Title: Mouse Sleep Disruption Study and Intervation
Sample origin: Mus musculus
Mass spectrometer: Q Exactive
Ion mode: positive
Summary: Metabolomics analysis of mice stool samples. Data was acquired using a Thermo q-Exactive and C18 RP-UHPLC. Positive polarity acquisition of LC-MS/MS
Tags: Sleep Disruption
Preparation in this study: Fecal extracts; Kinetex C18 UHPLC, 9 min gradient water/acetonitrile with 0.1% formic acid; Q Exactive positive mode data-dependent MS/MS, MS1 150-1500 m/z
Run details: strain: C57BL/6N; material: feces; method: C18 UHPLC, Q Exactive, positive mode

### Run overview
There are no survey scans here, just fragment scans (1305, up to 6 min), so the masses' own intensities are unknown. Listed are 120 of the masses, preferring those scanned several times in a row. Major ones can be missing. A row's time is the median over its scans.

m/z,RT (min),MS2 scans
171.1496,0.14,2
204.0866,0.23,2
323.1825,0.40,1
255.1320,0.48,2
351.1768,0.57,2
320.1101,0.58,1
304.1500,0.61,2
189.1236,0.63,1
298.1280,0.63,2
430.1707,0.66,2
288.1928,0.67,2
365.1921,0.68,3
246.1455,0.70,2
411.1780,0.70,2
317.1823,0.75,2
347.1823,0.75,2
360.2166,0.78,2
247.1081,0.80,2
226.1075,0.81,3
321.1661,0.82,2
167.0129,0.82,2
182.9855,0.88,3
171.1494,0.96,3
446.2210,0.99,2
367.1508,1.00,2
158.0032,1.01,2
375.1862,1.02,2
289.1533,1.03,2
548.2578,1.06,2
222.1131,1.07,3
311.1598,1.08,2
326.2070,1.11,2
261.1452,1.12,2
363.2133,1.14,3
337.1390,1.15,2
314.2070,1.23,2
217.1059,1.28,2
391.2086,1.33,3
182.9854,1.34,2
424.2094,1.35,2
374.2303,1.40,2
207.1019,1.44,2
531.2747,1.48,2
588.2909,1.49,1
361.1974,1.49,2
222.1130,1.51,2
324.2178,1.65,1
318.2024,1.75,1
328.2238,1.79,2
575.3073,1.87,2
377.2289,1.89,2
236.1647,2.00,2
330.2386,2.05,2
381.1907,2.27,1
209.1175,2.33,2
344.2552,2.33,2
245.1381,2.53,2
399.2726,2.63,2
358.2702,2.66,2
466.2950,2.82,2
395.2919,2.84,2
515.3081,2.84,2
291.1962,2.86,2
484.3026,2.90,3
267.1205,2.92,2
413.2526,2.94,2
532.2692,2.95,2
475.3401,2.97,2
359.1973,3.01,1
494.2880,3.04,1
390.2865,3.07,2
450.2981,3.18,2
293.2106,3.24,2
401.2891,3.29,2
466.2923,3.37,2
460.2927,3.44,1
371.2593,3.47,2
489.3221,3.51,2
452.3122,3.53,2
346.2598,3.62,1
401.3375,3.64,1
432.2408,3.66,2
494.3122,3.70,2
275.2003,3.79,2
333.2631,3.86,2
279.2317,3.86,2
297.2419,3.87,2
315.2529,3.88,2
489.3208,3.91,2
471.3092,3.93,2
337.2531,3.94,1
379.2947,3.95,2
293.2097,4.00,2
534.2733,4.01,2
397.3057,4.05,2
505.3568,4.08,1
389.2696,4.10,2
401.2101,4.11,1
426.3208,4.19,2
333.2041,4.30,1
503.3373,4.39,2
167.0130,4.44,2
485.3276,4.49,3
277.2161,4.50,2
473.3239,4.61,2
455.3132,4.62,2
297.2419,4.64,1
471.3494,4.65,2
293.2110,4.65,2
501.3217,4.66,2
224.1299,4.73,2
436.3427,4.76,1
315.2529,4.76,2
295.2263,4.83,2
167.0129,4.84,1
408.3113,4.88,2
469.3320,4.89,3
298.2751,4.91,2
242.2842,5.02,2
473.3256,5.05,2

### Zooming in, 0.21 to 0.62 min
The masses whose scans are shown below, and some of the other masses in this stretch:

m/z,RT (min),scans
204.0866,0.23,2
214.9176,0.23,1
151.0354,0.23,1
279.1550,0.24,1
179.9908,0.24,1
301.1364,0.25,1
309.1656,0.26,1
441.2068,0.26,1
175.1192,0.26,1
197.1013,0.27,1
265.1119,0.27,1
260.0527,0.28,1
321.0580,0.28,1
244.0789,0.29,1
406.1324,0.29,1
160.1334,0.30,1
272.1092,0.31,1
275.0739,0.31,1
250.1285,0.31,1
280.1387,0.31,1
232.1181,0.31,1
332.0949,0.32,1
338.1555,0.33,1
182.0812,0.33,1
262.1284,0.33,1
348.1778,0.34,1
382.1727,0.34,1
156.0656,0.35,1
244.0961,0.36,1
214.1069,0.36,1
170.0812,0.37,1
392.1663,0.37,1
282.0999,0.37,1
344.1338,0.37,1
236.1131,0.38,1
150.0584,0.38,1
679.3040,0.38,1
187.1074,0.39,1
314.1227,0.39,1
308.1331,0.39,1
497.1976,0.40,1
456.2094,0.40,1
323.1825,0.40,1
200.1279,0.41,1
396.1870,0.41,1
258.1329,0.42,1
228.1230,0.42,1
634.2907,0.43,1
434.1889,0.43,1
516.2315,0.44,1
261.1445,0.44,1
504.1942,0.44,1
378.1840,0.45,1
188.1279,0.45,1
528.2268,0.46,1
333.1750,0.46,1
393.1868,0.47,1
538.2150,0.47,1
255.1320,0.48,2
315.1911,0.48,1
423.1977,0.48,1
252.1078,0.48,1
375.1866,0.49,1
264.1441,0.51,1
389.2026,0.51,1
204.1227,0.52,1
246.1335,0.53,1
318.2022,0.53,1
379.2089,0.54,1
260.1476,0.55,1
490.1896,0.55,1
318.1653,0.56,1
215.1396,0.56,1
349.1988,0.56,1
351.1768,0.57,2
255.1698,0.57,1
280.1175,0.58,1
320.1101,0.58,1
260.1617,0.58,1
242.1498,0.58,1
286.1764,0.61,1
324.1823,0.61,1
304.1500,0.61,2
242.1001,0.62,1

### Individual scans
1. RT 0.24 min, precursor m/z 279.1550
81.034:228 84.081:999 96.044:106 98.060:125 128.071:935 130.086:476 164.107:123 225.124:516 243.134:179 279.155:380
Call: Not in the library, but it fragments like fructosyl-lysine (NC(CCCCNCC(=O)C(O)C(O)C(O)CO)C(=O)O) offset by -30.0106 = -CH2O. That gives C11H22N2O6 ([M+H]+). Treat the relationship as a lead only.
Assigned peaks: 279.155 C11H23N2O6+ precursor; 243.134 C11H19N2O4+; 225.124 C11H17N2O3+; 164.107 C10H14NO+; 130.086 C6H12NO2+; 128.071 C6H10NO2+; 98.060 C5H8NO+; 96.044 C5H6NO+; 84.081 C5H10N+; 81.034 C5H5O+

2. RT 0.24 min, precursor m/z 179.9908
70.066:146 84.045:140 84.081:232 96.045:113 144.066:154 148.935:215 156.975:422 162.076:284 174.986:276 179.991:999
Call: Tentative composition C5H3NNaO5+. Possibly formed in the source.

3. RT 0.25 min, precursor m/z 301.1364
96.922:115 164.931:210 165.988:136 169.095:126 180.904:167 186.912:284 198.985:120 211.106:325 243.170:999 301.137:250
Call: Comes out with scan 1, and the two masses fit one molecule, C11H22N2O6, as [M+H]+ there and [M+Na]+ here. That would make the ion C11H22N2NaO6+.

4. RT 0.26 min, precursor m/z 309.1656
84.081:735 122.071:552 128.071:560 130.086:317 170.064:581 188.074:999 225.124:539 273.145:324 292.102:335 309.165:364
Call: The ion is C12H25N2O7+. Class: Carboxylic acids and derivatives. This scan alone may not settle the call.
Assigned peaks: 309.165 C12H25N2O7+ precursor; 273.145 C12H21N2O5+; 225.124 C11H17N2O3+; 130.086 C6H12NO2+; 128.071 C6H10NO2+; 84.081 C5H10N+

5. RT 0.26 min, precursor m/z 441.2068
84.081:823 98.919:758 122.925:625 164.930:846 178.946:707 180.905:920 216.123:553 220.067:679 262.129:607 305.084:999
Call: Tentative composition C17H33N2O11+. This scan alone may not settle the call. Much of the strong signal is not assigned to this ion.

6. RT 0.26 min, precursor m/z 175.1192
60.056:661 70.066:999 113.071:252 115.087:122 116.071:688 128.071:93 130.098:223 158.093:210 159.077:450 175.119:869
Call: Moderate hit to Arginine, C(=N)(N)NCCCC(N)C(=O)O; C6H14N4O2 as [M+H]+. The formula is firmer than the structure. Compound class: Organic acids and derivatives / Carboxylic acids and derivatives.
Assigned peaks: 175.119 C6H15N4O2+ precursor; 158.093 C6H12N3O2+; 130.098 C5H12N3O+; 116.071 C5H10NO2+; 115.087 C5H11N2O+; 113.071 C5H9N2O+; 70.066 C4H8N+

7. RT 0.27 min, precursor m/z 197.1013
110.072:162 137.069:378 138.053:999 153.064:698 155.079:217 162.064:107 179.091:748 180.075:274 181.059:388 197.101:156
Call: Elutes with scan 6, and the two masses fit one molecule, C6H14N4O2, as [M+H]+ there and [M+Na]+ here. [M+Na]+ of C6H14N4O2. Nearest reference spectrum Arginine, N=C(N)NCCCC(N)C(=O)O; the fit is partial, so an isomer is as likely. Class: Organic acids and derivatives / Carboxylic acids and derivatives.
Assigned peaks: 197.101 C6H14N4NaO2+ precursor; 180.075 C6H11N3NaO2+; 179.091 C6H12N4NaO+; 155.079 C5H12N2NaO2+; 138.053 C5H9NNaO2+; 137.069 C5H10N2NaO+; 110.072 C5H8N3+

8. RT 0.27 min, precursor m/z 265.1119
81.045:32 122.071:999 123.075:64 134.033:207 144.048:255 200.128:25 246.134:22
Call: The ion is C12H17N4OS+. Class: Diazines.
Assigned peaks: 144.048 C6H10NOS+; 122.071 C6H8N3+

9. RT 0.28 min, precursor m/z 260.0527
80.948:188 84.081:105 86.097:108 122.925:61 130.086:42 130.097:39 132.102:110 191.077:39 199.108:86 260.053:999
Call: Not annotated.

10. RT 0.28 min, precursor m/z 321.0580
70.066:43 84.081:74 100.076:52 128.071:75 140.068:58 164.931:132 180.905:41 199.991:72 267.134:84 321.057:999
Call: Fragments with one fitting formula: 84.081 C5H10N+, 70.066 C4H8N+.

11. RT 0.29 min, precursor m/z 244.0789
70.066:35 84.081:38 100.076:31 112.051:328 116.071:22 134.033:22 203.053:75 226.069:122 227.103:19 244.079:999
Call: [M+Na]+ of C8H15NO6; a weak lead is N-acetylglucosamine, CC(=O)NC1C(O)OC(CO)C(O)C1O or something close to it. Class: Organooxygen compounds.
Ranked candidates for C8H15NO6 [M+Na]+: N-acetylglucosamine, CC(=O)NC1C(O)OC(CO)C(O)C1O, p=0.36; N-Acetyl-D-Mannosamine, CC(=O)NC(C=O)C(O)C(O)C(O)CO, p=0.12; other, p=0.52
Assigned peaks: 244.079 C8H15NNaO6+ precursor; 226.069 C8H13NNaO5+; 203.053 C6H12NaO6+; 116.071 C5H10NO2+; 100.076 C5H10NO+; 84.081 C5H10N+; 70.066 C4H8N+

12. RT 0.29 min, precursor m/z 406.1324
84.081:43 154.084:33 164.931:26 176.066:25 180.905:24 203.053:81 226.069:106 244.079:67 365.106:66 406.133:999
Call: Glycan Lacto-N-biose, CC(=O)NC1C(O)OC(CO)C(O)C1OC1OC(CO)C(O)C(O)C1O or a close isomer (C14H25NO11, [M+Na]+). Class: Organooxygen compounds.
Ranked candidates for C14H25NO11 [M+Na]+: Glycan Lacto-N-biose, CC(=O)NC1C(O)OC(CO)C(O)C1OC1OC(CO)C(O)C(O)C1O, p=0.20; GlcNAcbeta1-3Galbeta, CC(=O)NC1C(OC2C(O)C(O)OC(CO)C2O)OC(CO)C(O)C1O, p=0.11; Gal.beta.1-4GlcNAc, CC(=O)NC1C(O)OC(CO)C(OC2OC(CO)C(O)C(O)C2O)C1O, p=0.08; CC(=O)NC1C(CO)OC(O)C(O)C1OC1OC(CO)C(O)C(O)C1O, p=0.07; beta-GalNAc-(1->4)-Gal, CC(=O)NC1C(OC2C(CO)OC(O)C(O)C2O)OC(CO)C(O)C1O, p=0.04; other, p=0.50
Assigned peaks: 406.133 C14H25NNaO11+ precursor; 244.079 C8H15NNaO6+; 226.069 C8H13NNaO5+; 203.053 C6H12NaO6+; 154.084 C6H13NNaO2+; 84.081 C5H10N+

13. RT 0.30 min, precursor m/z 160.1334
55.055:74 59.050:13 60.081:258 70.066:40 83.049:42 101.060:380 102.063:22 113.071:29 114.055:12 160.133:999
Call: The ion is C8H18NO2+.
Assigned peaks: 160.133 C8H18NO2+ precursor; 101.060 C5H9O2+; 83.049 C5H7O+; 70.066 C4H8N+; 60.081 C3H10N+; 55.055 C4H7+

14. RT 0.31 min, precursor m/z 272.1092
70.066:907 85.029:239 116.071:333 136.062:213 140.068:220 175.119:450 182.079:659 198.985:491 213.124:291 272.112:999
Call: C10H19NNaO6+; most likely C10H19NO6 as [M+Na]+. No structure assigned. This scan alone may not settle the call.
Assigned peaks: 272.112 C10H19NNaO6+ precursor; 182.079 C7H13NNaO3+; 140.068 C5H11NNaO2+; 116.071 C5H10NO2+; 85.029 C4H5O2+; 70.066 C4H8N+

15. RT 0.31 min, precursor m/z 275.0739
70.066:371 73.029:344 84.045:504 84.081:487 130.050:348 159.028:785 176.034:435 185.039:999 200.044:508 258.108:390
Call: C10H12N4NaO4+; most likely C10H12N4O4 as [M+Na]+. No structure assigned. This scan alone may not settle the call.
Ranked candidates for C10H12N4O4 [M+Na]+: Deoxyinosine, O=c1[nH]cnc2c1ncn2C1CC(O)C(CO)O1, p=0.20; other, p=0.80
Assigned peaks: 200.044 C8H7N3NaO2+; 176.034 C9H6NO3+; 159.028 C5H4N4NaO+; 130.050 C5H8NO3+; 84.081 C5H10N+; 84.045 C4H6NO+; 73.029 C3H5O2+; 70.066 C4H8N+

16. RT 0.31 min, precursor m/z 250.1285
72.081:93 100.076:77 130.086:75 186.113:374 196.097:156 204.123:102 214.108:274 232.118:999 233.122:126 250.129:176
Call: Elutes with scan 14, and the two masses fit one molecule, C10H19NO6, as [M+Na]+ there and [M+H]+ here. So this ion is probably C10H20NO6+.
Ranked candidates for C10H19NO6 [M+H]+: CC(C)C(NCC1(O)OCC(O)C1O)C(=O)O (in silico), p=0.12; CC(C)C(NCC(=O)C(O)C(O)CO)C(=O)O, p=0.08; other, p=0.80
Assigned peaks: 250.129 C10H20NO6+ precursor; 232.118 C10H18NO5+; 214.108 C10H16NO4+; 204.123 C9H18NO4+; 196.097 C10H14NO3+; 186.113 C9H16NO3+; 130.086 C6H12NO2+; 100.076 C5H10NO+; 72.081 C4H10N+

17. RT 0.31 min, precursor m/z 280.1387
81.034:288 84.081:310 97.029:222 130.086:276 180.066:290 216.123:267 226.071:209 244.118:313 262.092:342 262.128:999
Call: C11H22NO7+; most likely C11H21NO7 as [M+H]+. No structure assigned. Class: Carboxylic acids and derivatives.
Ranked candidates for C11H21NO7 [M+H]+: CC(C)C(NCC(=O)C(O)C(O)C(O)CO)C(=O)O, p=0.14; N-(1-Deoxy-1-fructosyl)valine, CC(C)C(NCC1(O)OC(CO)C(O)C1O)C(=O)O, p=0.11; N-(1-deoxy-fructopyranos-1-yl)-valine betaine, CC(C)C(NCC1(O)OCC(O)C(O)C1O)C(=O)O, p=0.09; other, p=0.66
Assigned peaks: 262.128 C11H20NO6+; 244.118 C11H18NO5+; 216.123 C10H18NO4+; 180.066 C9H10NO3+; 130.086 C6H12NO2+; 97.029 C5H5O2+; 84.081 C5H10N+; 81.034 C5H5O+

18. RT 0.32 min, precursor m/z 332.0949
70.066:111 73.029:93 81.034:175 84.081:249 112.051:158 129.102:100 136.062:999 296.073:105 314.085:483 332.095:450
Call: The ion is C11H19NNaO9+.
Assigned peaks: 332.095 C11H19NNaO9+ precursor; 314.085 C11H17NNaO8+; 84.081 C5H10N+; 81.034 C5H5O+; 73.029 C3H5O2+; 70.066 C4H8N+

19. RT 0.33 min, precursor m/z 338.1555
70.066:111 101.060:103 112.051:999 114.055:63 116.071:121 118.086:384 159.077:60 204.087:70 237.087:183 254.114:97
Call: C12H24N3O8+; most likely C12H23N3O8 as [M+H]+. No structure assigned. This scan alone may not settle the call.
Ranked candidates for C12H23N3O8 [M+H]+: NC(=O)NCCCC(NCC(=O)C(O)C(O)C(O)CO)C(=O)O (in silico), p=0.10; other, p=0.90
Assigned peaks: 254.114 C11H16N3O4+; 237.087 C11H13N2O4+; 204.087 C8H14NO5+; 159.077 C6H11N2O3+; 118.086 C5H12NO2+; 116.071 C5H10NO2+; 112.051 C4H6N3O+; 101.060 C5H9O2+; 70.066 C4H8N+

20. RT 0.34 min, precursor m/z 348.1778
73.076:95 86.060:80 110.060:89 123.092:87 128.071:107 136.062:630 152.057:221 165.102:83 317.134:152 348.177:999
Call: Tentative composition C14H26N3O7+. This scan alone may not settle the call.
Assigned peaks: 348.177 C14H26N3O7+ precursor; 317.134 C13H21N2O7+; 165.102 C9H13N2O+; 128.071 C6H10NO2+; 123.092 C7H11N2+; 110.060 C6H8NO+; 86.060 C4H8NO+; 73.076 C3H9N2+

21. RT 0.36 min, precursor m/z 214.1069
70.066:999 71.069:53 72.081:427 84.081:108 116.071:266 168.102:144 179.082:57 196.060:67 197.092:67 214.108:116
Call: C10H16NO4+; most likely C10H15NO4 as [M+H]+. No structure assigned. Class: Carboxylic acids and derivatives.
Ranked candidates for C10H15NO4 [M+H]+: CC(=O)C=CC(=O)NC(C(=O)O)C(C)C (in silico), p=0.15; other, p=0.85
Assigned peaks: 214.108 C10H16NO4+ precursor; 168.102 C9H14NO2+; 116.071 C5H10NO2+; 84.081 C5H10N+; 72.081 C4H10N+; 70.066 C4H8N+

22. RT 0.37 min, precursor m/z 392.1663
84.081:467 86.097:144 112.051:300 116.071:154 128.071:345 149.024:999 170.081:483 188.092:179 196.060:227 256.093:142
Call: Fragments with one fitting formula: 116.071 C5H10NO2+, 86.097 C5H12N+, 84.081 C5H10N+.

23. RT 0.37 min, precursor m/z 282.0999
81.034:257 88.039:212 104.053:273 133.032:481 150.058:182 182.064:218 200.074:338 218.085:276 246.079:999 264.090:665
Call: C10H20NO6S+; most likely C10H19NO6S as [M+H]+. No structure assigned.
Ranked candidates for C10H19NO6S [M+H]+: CSCCC(NCC(=O)C(O)C(O)CO)C(=O)O, p=0.12; other, p=0.88
Assigned peaks: 264.090 C10H18NO5S+; 246.079 C10H16NO4S+; 218.085 C9H16NO3S+; 200.074 C9H14NO2S+; 182.064 C9H12NOS+; 150.058 C5H12NO2S+; 133.032 C5H9O2S+; 104.053 C4H10NS+; 88.039 C3H6NO2+; 81.034 C5H5O+

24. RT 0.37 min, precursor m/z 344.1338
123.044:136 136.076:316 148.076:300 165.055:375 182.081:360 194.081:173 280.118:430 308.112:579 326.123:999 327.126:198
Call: Likely N-Fructosyl tyrosine, O=C(O)C(Cc1ccc(O)cc1)NCC1(O)OC(CO)C(O)C1O or a close isomer (C15H21NO8, [M+H]+). Class: Carboxylic acids and derivatives.
Ranked candidates for C15H21NO8 [M+H]+: N-Fructosyl tyrosine, O=C(O)C(Cc1ccc(O)cc1)NCC1(O)OC(CO)C(O)C1O, p=0.27; N-(1-deoxy-fructopyranos-1-yl)-tyrosine betaine, O=C(O)C(Cc1ccc(O)cc1)NCC1(O)OCC(O)C(O)C1O, p=0.15; O=C(O)C(Cc1ccc(O)cc1)NCC(=O)C(O)C(O)C(O)CO, p=0.03; other, p=0.55
Assigned peaks: 326.123 C15H20NO7+; 308.112 C15H18NO6+; 280.118 C14H18NO5+; 194.081 C10H12NO3+; 182.081 C9H12NO3+; 165.055 C9H9O3+; 148.076 C9H10NO+; 136.076 C8H10NO+; 123.044 C7H7O2+

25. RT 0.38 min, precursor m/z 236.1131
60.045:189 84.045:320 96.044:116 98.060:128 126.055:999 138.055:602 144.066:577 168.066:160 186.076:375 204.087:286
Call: Likely Methyl 2-acetamido-2-deoxy-glucopyranoside, COC1OC(CO)C(O)C(O)C1NC(C)=O or a close isomer (C9H17NO6, [M+H]+). Class: Organooxygen compounds.
Ranked candidates for C9H17NO6 [M+H]+: Methyl 2-acetamido-2-deoxy-glucopyranoside, COC1OC(CO)C(O)C(O)C1NC(C)=O, p=0.30; COC1OC(CO)C(O)C(NC(C)=O)C1O, p=0.04; COC1OC(C(O)CO)C(O)C1NC(C)=O, p=0.03; other, p=0.63
Assigned peaks: 204.087 C8H14NO5+; 186.076 C8H12NO4+; 168.066 C8H10NO3+; 144.066 C6H10NO3+; 138.055 C7H8NO2+; 126.055 C6H8NO2+; 98.060 C5H8NO+; 96.044 C5H6NO+; 84.045 C4H6NO+; 60.045 C2H6NO+

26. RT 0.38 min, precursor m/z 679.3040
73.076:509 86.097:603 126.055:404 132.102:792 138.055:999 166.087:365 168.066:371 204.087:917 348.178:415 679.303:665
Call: Fragments with one fitting formula: 86.097 C5H12N+, 73.076 C3H9N2+.

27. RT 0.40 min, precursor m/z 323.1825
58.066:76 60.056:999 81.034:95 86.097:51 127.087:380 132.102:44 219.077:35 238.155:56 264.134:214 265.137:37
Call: Tentative composition C14H23N6O3+.
Assigned peaks: 264.134 C13H18N3O3+; 238.155 C12H20N3O2+; 132.102 C6H14NO2+; 127.087 C6H11N2O+; 86.097 C5H12N+; 81.034 C5H5O+; 58.066 C3H8N+

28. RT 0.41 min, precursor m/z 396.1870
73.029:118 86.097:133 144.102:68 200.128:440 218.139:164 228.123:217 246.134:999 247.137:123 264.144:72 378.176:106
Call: C16H30NO10+; most likely C16H29NO10 as [M+H]+. No structure assigned.
Assigned peaks: 378.176 C16H28NO9+; 264.144 C11H22NO6+; 246.134 C11H20NO5+; 228.123 C11H18NO4+; 218.139 C10H20NO4+; 200.128 C10H18NO3+; 144.102 C7H14NO2+; 86.097 C5H12N+; 73.029 C3H5O2+

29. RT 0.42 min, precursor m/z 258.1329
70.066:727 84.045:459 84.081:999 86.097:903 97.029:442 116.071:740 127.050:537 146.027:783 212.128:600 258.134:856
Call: Losses from the precursor: CH2O2 to 212.128. Fragments with one fitting formula: 116.071 C5H10NO2+, 86.097 C5H12N+, 84.081 C5H10N+, 84.045 C4H6NO+, 70.066 C4H8N+.

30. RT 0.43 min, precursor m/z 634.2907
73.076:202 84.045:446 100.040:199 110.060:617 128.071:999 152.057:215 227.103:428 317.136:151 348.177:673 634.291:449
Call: Fragments with one fitting formula: 100.040 C4H6NO2+, 84.045 C4H6NO+, 73.076 C3H9N2+.

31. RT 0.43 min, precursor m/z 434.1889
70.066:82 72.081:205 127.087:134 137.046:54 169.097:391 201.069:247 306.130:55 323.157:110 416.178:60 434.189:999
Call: C17H32N5O4S2+; most likely C17H31N5O4S2 as [M+H]+. No structure assigned. Class: Carboxylic acids and derivatives.
Assigned peaks: 434.189 C17H32N5O4S2+ precursor; 416.178 C17H30N5O3S2+; 323.157 C12H27N4O2S2+; 169.097 C8H13N2O2+; 127.087 C6H11N2O+; 72.081 C4H10N+; 70.066 C4H8N+

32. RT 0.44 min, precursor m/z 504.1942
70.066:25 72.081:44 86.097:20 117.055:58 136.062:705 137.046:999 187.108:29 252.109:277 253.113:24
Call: Tentative composition C18H34NO15+. This scan alone may not settle the call.

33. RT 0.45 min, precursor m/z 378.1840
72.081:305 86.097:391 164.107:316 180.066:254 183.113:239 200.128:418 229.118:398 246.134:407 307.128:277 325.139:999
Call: Fragments with one fitting formula: 86.097 C5H12N+, 72.081 C4H10N+.

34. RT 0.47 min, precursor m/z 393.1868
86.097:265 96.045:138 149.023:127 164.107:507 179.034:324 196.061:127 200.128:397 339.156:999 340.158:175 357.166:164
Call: Tentative composition C16H29N2O9+.
Ranked candidates for C16H28N2O9 [M+H]+: CCCCC(=O)NCC(O)C(O)C1OC(O)(C(=O)O)CC(O)C1NC(C)=O, p=0.19; CCC(C)C(=O)NCC(O)C(O)C1OC(O)(C(=O)O)CC(O)C1NC(C)=O, p=0.05; other, p=0.76
Assigned peaks: 357.166 C16H25N2O7+; 339.156 C16H23N2O6+; 200.128 C10H18NO3+; 196.061 C9H10NO4+; 179.034 C9H7O4+; 164.107 C10H14NO+; 149.023 C8H5O3+; 96.045 C5H6NO+; 86.097 C5H12N+

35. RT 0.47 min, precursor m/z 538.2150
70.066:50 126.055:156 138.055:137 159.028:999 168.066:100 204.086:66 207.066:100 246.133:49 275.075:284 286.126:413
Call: Formula candidates: C22H36NO14+ 0.28.

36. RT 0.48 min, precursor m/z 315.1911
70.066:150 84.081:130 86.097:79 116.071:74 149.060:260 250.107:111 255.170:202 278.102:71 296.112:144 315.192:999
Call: Losses from the precursor: C2H4O2 to 255.170. Fragments with one fitting formula: 116.071 C5H10NO2+, 86.097 C5H12N+, 84.081 C5H10N+, 70.066 C4H8N+. Formula candidates: C15H27N2O5+ 0.13.

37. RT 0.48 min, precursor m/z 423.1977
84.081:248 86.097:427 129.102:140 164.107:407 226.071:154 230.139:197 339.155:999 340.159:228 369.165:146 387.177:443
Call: [M+H]+ of C17H30N2O10; a weak lead is N-Fructosyl isoleucylglutamate, CCC(C)C(NCC1(O)OCC(O)C(O)C1O)C(=O)NC(CCC(=O)O)C(=O)O or something close to it. Class: Carboxylic acids and derivatives.
Ranked candidates for C17H30N2O10 [M+H]+: N-Fructosyl isoleucylglutamate, CCC(C)C(NCC1(O)OCC(O)C(O)C1O)C(=O)NC(CCC(=O)O)C(=O)O, p=0.20; CC(C)CC(NCC(=O)C(O)C(O)C(O)CO)C(=O)NC(CCC(=O)O)C(=O)O (in silico), p=0.06; other, p=0.74
Assigned peaks: 387.177 C17H27N2O8+; 369.165 C17H25N2O7+; 339.155 C16H23N2O6+; 230.139 C11H20NO4+; 226.071 C10H12NO5+; 164.107 C10H14NO+; 129.102 C6H13N2O+; 86.097 C5H12N+; 84.081 C5H10N+

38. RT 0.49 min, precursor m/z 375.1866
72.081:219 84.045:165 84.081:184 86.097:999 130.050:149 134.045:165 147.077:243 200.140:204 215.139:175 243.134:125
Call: [M+H]+ of C15H26N4O7; a weak lead is Leu-Asp-Gln, CC(C)CC(N)C(=O)NC(CC(=O)O)C(=O)NC(CCC(N)=O)C(=O)O or something close to it. Class: Polypeptides.
Ranked candidates for C15H26N4O7 [M+H]+: Leu-Asp-Gln, CC(C)CC(N)C(=O)NC(CC(=O)O)C(=O)NC(CCC(N)=O)C(=O)O, p=0.16; other, p=0.84
Assigned peaks: 243.134 C11H19N2O4+; 215.139 C10H19N2O3+; 200.140 C9H18N3O2+; 147.077 C5H11N2O3+; 134.045 C4H8NO4+; 130.050 C5H8NO3+; 86.097 C5H12N+; 84.081 C5H10N+; 84.045 C4H6NO+; 72.081 C4H10N+

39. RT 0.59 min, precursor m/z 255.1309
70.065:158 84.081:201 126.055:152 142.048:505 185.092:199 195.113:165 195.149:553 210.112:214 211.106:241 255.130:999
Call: C10H20N2NaO4+; most likely C10H20N2O4 as [M+Na]+. No structure assigned. Class: Carboxylic acids and derivatives.
Assigned peaks: 255.130 C10H20N2NaO4+ precursor; 211.106 C8H16N2NaO3+; 195.113 C10H15N2O2+; 185.092 C8H13N2O3+; 142.048 C4H9NNaO3+; 126.055 C6H8NO2+; 84.081 C5H10N+; 70.065 C4H8N+

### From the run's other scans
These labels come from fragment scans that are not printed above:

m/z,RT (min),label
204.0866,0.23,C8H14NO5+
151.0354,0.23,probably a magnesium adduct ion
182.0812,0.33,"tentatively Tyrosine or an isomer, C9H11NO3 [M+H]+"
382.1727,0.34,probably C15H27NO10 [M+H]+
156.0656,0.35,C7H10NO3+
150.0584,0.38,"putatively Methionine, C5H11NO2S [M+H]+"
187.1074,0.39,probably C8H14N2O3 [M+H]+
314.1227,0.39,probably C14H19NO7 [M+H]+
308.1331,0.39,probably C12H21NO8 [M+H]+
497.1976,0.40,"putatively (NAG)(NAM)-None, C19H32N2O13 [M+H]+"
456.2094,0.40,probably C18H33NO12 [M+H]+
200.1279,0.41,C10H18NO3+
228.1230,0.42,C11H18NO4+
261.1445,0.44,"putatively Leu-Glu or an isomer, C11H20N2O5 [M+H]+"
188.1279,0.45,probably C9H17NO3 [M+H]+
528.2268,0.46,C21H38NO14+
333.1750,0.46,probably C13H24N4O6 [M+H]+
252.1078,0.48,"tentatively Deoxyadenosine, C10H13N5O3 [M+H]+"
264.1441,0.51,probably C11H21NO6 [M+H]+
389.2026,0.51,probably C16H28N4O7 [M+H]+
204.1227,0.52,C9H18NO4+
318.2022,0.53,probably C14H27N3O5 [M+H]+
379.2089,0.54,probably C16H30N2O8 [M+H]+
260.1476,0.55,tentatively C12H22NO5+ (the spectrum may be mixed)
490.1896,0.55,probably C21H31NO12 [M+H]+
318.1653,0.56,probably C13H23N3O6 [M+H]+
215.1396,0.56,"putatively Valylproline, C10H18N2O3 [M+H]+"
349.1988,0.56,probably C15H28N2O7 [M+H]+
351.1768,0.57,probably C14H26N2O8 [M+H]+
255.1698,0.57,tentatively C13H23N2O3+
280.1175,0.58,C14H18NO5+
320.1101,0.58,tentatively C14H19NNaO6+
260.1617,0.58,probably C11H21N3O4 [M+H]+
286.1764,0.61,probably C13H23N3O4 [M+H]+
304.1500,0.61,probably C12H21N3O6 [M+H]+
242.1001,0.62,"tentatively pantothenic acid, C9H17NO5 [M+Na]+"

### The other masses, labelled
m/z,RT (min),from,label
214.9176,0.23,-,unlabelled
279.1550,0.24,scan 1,probably C11H22N2O6 [M+H]+
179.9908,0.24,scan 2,tentatively C5H3NNaO5+
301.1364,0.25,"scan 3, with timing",probably [M+Na]+ of the molecule that gives 279.1550 (C11H22N2O6)
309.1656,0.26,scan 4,probably C12H25N2O7+
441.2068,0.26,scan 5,tentatively C17H33N2O11+ (the spectrum may be mixed)
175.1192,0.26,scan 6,"tentatively Arginine or an isomer, C6H14N4O2 [M+H]+"
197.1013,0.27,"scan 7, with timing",probably [M+Na]+ of the molecule that gives 175.1192 (tentatively Arginine or an isomer)
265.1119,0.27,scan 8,C12H17N4OS+
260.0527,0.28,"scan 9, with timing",probably [M+K]+ of the molecule that gives 244.0789 (tentatively N-acetylglucosamine or an isomer)
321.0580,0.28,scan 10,unlabelled
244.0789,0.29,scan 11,"tentatively N-acetylglucosamine or an isomer, C8H15NO6 [M+Na]+"
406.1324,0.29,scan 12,"Glycan Lacto-N-biose or an isomer, C14H25NO11 [M+Na]+"
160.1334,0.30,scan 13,C8H18NO2+
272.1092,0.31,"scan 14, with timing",probably [M+Na]+ of the molecule that gives 250.1285 (C10H19NO6)
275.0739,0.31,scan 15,probably C10H12N4O4 [M+Na]+
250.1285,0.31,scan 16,probably C10H19NO6 [M+H]+
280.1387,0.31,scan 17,probably C11H21NO7 [M+H]+
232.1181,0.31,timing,probably [M+H-H2O]+ of the molecule that gives 250.1285 (C10H19NO6)
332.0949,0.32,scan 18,C11H19NNaO9+
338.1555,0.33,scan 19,probably C12H23N3O8 [M+H]+
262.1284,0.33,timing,probably [M+H-H2O]+ of the molecule that gives 280.1387 (C11H21NO7)
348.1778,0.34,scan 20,tentatively C14H26N3O7+
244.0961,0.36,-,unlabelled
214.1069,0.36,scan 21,probably C10H15NO4 [M+H]+
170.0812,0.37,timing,probably [M+H-NH3]+ of the molecule that gives 187.1074 (C8H14N2O3)
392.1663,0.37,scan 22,unlabelled
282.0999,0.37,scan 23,probably C10H19NO6S [M+H]+
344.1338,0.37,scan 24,"likely N-Fructosyl tyrosine or an isomer, C15H21NO8 [M+H]+"
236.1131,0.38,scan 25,"likely Methyl 2-acetamido-2-deoxy-glucopyranoside or an isomer, C9H17NO6 [M+H]+"
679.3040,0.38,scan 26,unlabelled
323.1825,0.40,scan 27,tentatively C14H23N6O3+
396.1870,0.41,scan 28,probably C16H29NO10 [M+H]+
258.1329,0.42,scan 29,unlabelled
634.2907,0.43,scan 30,unlabelled
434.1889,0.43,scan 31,probably C17H31N5O4S2 [M+H]+
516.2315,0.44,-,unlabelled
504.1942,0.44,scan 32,tentatively C18H34NO15+
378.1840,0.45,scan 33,unlabelled
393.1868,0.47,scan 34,tentatively C16H29N2O9+
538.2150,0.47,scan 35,unlabelled
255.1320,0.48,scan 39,probably C10H20N2O4 [M+Na]+
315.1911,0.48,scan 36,unlabelled
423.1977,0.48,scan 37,"tentatively N-Fructosyl isoleucylglutamate or an isomer, C17H30N2O10 [M+H]+"
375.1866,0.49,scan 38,"tentatively Leu-Asp-Gln or an isomer, C15H26N4O7 [M+H]+"
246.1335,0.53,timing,probably [M+H-H2O]+ of the molecule that gives 264.1441 (C11H21NO6)
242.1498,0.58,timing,probably [M+H-H2O]+ of the molecule that gives 260.1617 (C11H21N3O4)
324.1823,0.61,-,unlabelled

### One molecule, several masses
- At 0.24 min, 2 masses probably come from one molecule, C11H22N2O6: 279.1550 [M+H]+ and 301.1364 [M+Na]+.
- At 0.26 min, 2 masses probably come from one molecule, tentatively Arginine or an isomer (C6H14N4O2): 175.1192 [M+H]+ and 197.1013 [M+Na]+.
- At 0.29 min, 2 masses probably come from one molecule, tentatively N-acetylglucosamine or an isomer (C8H15NO6): 244.0789 [M+Na]+ and 260.0527 [M+K]+.
- At 0.31 min, 3 masses probably come from one molecule, C10H19NO6: 250.1285 [M+H]+, 272.1092 [M+Na]+ and 232.1181 [M+H-H2O]+.
- At 0.31 min, 2 masses probably come from one molecule, C11H21NO7: 280.1387 [M+H]+ and 262.1284 [M+H-H2O]+.
- At 0.39 min, 2 masses probably come from one molecule, C8H14N2O3: 187.1074 [M+H]+ and 170.0812 [M+H-NH3]+.
- At 0.51 min, 2 masses probably come from one molecule, C11H21NO6: 264.1441 [M+H]+ and 246.1335 [M+H-H2O]+.
- At 0.58 min, 2 masses probably come from one molecule, C11H21N3O4: 260.1617 [M+H]+ and 242.1498 [M+H-H2O]+.